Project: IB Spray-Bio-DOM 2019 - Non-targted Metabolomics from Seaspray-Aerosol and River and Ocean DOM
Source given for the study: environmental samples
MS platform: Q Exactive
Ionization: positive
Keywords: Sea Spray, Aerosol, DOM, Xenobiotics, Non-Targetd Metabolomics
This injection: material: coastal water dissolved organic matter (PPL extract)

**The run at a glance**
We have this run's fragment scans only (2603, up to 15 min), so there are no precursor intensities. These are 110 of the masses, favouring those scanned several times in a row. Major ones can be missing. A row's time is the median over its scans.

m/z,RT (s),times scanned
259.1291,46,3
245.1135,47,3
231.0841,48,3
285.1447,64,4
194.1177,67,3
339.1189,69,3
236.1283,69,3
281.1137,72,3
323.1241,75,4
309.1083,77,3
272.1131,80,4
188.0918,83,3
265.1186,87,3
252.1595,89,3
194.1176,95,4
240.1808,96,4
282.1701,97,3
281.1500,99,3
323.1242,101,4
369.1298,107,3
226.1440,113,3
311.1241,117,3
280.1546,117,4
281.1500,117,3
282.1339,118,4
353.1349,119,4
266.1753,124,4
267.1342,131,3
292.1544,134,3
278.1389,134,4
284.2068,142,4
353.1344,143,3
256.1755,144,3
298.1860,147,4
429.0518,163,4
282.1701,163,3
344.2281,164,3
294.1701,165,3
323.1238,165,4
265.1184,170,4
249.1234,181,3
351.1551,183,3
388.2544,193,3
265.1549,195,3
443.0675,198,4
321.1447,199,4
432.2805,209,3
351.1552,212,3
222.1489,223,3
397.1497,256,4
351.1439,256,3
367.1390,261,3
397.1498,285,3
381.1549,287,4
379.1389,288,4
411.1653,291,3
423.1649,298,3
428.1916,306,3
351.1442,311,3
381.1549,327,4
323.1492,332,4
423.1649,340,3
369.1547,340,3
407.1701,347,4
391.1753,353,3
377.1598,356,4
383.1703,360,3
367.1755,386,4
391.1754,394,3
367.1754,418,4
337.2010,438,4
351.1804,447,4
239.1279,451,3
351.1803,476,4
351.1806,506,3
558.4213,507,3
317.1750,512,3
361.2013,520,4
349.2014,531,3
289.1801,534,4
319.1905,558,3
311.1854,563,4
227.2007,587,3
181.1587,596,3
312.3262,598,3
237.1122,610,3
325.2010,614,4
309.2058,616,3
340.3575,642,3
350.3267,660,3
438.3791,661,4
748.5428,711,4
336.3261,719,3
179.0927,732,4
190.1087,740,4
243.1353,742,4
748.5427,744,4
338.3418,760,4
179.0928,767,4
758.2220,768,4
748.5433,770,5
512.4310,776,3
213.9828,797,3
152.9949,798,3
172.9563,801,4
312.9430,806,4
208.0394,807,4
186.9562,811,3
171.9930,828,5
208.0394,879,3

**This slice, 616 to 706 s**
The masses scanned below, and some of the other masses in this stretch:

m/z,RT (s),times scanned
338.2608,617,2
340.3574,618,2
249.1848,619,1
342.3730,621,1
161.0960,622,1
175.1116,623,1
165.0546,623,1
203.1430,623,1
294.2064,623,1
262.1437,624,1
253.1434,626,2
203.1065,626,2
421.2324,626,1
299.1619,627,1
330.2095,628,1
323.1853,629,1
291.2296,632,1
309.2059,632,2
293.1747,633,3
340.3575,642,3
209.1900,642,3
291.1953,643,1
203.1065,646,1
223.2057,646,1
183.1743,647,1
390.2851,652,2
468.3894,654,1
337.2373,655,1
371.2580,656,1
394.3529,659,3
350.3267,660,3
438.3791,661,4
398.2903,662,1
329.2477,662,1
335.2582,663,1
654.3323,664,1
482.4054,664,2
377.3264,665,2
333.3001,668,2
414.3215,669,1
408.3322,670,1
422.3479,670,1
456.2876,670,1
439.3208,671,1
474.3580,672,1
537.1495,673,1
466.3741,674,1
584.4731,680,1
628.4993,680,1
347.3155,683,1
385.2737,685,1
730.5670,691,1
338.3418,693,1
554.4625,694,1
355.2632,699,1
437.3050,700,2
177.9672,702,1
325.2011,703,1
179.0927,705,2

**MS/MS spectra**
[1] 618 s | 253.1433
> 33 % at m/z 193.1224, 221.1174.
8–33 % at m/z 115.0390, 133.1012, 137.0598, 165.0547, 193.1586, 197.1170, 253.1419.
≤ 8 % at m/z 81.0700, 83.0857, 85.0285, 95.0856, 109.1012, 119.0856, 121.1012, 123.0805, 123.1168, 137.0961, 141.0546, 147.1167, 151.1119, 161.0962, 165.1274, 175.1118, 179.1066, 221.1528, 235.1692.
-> The ion is C14H21O4+. (p = 1.00)

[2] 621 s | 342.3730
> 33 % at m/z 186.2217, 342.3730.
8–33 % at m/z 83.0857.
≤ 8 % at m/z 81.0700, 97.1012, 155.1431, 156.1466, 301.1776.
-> The ion is C22H48NO+. (p = 1.00)

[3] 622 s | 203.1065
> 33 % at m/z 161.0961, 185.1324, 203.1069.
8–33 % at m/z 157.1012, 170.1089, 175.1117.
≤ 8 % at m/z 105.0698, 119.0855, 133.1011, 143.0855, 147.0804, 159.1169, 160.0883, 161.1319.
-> The ion is C13H15O2+. (p = 1.00)

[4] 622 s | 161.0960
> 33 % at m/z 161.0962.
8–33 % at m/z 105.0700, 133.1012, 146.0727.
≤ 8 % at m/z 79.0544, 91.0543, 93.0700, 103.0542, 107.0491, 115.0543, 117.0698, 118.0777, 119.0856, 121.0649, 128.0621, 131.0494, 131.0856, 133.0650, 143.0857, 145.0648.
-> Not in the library, but it fragments like 4-Phenyl-3-buten-2-one (CC(=O)C=Cc1ccccc1) offset by +14.0157 = +CH2. So [M+H]+ of C11H12O. Probably one more CH2 (methylated form or homolog); the site is not known. Treat the relationship as a lead only.

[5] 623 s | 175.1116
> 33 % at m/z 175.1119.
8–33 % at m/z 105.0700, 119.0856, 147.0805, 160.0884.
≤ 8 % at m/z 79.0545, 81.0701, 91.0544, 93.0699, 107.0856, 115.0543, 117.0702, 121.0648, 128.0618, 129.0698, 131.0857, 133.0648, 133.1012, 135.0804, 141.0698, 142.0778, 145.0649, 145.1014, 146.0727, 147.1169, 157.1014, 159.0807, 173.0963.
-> The ion is C12H15O+. (p = 1.00)

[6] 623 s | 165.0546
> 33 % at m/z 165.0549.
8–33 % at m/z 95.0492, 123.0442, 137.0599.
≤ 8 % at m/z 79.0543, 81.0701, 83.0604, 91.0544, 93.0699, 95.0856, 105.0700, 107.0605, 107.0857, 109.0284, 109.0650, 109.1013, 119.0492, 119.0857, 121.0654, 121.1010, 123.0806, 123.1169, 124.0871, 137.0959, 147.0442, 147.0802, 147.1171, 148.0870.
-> The ion is C9H9O3+. (p = 1.00)

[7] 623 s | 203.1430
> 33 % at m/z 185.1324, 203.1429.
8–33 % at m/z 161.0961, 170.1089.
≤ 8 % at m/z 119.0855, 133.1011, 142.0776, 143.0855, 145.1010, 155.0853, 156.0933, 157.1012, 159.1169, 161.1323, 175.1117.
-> The ion is C14H19O+. (p = 1.00)

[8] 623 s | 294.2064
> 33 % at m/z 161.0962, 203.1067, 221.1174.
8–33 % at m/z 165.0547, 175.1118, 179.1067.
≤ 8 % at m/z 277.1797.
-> The ion is C17H28NO3+. (p = 1.00)

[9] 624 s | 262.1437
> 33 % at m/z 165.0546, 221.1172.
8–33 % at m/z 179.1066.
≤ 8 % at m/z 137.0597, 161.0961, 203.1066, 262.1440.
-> The ion is C15H20NO3+. (p = 0.99)

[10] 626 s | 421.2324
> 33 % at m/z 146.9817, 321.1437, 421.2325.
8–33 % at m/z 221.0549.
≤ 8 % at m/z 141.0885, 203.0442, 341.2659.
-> C18H39NaO7P+; most likely C18H39O7P as [M+Na]+. No structure assigned. (p = 1.00). Likely class: Organic phosphoric acids and derivatives.
Structure candidates for C18H39O7P [M+Na]+, most likely first: Tri(butoxyethyl)phosphate, CCCCOCCOP(=O)(OCCOCCCC)OCCOCCCC 0.17 | something else 0.83

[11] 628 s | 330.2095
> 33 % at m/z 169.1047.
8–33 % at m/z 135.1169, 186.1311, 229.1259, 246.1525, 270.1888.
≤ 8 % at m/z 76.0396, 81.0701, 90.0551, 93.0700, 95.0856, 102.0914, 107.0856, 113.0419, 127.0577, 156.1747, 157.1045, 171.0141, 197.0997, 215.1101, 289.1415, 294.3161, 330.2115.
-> C17H32NO3S+; most likely C17H31NO3S as [M+H]+. No structure assigned. (p = 0.91)

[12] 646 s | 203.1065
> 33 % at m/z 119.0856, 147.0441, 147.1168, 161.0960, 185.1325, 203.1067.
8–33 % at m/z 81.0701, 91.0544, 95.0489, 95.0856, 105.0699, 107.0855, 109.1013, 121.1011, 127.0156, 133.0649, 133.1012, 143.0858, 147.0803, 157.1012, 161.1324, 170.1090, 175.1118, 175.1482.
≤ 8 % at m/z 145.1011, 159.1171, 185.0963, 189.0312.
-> The ion is C13H15O2+. A better scan would help confirm this. (p = 0.98)

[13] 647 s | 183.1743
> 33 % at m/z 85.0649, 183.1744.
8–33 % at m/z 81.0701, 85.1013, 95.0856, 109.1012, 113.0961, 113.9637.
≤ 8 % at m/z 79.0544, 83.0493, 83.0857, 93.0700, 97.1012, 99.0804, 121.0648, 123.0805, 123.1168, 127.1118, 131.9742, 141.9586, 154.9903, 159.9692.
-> C12H23O+; most likely C12H22O as [M+H]+. No structure assigned. (p = 0.87).
Structure candidates for C12H22O [M+H]+, most likely first: 2-methylundec-2-en-4-one, CCCCCCCC(=O)C=C(C)C 0.18 | 3-methylundec-2-en-4-one, CC=C(C)C(=O)CCCCCCC 0.04 | something else 0.78

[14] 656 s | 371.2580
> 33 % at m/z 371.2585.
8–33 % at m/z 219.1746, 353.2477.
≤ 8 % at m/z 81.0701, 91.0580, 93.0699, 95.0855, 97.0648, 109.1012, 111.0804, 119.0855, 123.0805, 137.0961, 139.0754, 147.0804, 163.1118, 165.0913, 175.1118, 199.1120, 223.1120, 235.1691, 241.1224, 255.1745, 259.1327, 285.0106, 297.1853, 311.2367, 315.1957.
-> The ion is C24H35O3+. (p = 1.00)

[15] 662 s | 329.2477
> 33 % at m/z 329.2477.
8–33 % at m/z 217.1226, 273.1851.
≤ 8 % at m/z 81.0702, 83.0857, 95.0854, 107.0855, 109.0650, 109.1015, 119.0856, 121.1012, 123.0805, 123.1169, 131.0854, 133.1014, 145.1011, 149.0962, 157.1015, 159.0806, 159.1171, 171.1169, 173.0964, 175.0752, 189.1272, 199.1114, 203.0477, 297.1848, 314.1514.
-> The ion is C22H33O2+. (p = 0.96)

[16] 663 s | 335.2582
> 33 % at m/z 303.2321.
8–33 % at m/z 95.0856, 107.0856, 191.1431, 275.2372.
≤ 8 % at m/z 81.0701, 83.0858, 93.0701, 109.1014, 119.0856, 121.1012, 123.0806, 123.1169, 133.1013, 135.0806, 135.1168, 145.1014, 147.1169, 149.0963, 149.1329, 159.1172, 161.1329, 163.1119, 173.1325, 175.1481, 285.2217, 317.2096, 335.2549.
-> C21H35O3+; most likely C21H34O3 as [M+H]+. No structure assigned. (p = 0.90)

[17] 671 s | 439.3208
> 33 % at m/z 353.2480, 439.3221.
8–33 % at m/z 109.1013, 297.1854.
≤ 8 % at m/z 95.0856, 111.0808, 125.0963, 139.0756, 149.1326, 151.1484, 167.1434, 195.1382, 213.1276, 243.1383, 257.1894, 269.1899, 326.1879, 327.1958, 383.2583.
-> The ion is C29H43O3+. (p = 0.97)

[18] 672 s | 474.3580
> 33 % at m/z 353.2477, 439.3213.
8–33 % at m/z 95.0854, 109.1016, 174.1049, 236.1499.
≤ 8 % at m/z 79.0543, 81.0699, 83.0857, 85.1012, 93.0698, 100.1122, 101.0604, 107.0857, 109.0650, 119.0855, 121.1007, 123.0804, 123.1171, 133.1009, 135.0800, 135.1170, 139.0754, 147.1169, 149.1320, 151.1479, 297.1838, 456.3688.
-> C29H48NO4+; most likely C29H44O4 as [M+NH4]+. No structure assigned. (p = 0.90)

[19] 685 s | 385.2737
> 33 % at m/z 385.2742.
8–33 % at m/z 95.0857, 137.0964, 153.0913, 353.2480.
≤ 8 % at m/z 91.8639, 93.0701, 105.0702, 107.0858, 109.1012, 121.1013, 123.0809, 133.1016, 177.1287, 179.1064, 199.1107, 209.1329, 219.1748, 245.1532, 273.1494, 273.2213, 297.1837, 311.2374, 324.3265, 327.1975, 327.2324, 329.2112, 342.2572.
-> The ion is C25H37O3+. (p = 0.95)

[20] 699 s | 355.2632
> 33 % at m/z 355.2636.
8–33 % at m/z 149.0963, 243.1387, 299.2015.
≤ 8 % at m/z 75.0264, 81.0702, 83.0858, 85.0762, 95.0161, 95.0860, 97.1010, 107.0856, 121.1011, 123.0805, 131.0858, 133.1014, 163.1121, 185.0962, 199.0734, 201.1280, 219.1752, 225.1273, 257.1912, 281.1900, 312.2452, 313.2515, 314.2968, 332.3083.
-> C24H35O2+; most likely C24H34O2 as [M+H]+. No structure assigned. (p = 0.71)

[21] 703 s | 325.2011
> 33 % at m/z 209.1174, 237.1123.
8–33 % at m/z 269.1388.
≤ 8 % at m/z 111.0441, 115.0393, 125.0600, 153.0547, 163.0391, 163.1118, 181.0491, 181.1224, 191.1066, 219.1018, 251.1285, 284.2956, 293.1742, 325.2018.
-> C18H29O5+; most likely C18H28O5 as [M+H]+. No structure assigned. (p = 0.84)

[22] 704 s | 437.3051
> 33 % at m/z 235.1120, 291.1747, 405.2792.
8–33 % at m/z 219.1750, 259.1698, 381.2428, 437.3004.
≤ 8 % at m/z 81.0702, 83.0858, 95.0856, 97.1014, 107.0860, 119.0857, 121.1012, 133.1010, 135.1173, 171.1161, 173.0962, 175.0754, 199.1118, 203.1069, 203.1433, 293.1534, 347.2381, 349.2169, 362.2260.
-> The ion is C29H41O3+. (p = 0.99)

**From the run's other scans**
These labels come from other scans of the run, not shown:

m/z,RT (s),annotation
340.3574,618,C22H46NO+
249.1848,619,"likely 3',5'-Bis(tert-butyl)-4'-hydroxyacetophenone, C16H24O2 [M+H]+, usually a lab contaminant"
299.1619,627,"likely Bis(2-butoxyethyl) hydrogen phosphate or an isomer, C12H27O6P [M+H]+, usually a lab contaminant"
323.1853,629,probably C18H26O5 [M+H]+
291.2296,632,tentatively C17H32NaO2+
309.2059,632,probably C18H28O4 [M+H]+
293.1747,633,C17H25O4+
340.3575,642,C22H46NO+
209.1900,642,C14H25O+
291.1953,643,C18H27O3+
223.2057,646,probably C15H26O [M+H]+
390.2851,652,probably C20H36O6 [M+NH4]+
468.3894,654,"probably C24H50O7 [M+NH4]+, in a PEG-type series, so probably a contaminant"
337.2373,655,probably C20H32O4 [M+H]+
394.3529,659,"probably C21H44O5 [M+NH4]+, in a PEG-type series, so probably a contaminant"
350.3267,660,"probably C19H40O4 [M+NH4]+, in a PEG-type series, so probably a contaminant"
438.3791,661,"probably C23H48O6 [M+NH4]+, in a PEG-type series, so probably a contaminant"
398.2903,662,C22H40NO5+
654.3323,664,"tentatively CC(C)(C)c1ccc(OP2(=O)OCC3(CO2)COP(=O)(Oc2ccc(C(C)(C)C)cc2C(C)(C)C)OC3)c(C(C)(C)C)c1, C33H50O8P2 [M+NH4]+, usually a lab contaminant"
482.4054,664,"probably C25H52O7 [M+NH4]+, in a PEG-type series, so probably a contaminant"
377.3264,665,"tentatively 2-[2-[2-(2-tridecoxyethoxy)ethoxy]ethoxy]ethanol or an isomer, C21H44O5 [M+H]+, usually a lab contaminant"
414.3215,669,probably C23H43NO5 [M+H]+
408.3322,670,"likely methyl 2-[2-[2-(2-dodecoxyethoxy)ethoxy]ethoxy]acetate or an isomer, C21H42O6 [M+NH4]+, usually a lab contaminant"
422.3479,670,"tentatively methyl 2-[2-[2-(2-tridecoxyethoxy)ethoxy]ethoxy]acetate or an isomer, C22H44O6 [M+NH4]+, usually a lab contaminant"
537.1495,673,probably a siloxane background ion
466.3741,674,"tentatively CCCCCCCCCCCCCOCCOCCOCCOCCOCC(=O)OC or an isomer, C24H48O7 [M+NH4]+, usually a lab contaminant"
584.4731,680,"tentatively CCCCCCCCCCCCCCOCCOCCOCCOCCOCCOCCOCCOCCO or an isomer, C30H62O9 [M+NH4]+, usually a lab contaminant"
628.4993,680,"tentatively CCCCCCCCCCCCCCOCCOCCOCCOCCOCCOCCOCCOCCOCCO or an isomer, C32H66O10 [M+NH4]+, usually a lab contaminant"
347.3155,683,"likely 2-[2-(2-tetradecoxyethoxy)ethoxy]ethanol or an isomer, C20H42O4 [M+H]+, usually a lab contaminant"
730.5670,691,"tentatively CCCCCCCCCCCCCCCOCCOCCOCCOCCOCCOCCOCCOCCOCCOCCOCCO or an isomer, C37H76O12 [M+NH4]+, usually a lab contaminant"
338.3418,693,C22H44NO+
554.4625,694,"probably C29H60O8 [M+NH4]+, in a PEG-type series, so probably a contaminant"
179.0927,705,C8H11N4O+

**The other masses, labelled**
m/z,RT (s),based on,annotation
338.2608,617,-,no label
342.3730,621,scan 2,C22H48NO+
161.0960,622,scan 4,probably C11H12O [M+H]+
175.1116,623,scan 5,C12H15O+
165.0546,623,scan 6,C9H9O3+
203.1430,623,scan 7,C14H19O+
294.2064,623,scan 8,C17H28NO3+
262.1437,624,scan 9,C15H20NO3+
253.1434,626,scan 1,C14H21O4+
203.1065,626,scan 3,C13H15O2+
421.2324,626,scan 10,probably C18H39O7P [M+Na]+
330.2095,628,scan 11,probably C17H31NO3S [M+H]+
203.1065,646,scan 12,probably C13H15O2+
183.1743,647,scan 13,probably C12H22O [M+H]+
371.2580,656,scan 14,C24H35O3+
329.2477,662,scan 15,C22H33O2+
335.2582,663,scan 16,probably C21H34O3 [M+H]+
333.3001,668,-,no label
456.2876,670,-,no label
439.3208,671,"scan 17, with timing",probably [M+H-H2O]+ of the molecule that gives 474.3580 (C29H44O4)
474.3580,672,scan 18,probably C29H44O4 [M+NH4]+
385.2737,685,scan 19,C25H37O3+
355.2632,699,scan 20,probably C24H34O2 [M+H]+
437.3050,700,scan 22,C29H41O3+
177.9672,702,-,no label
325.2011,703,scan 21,probably C18H28O5 [M+H]+

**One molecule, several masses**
- At 672 s, 2 masses probably come from one molecule, C29H44O4: 474.3580 [M+NH4]+ and 439.3208 [M+H-H2O]+.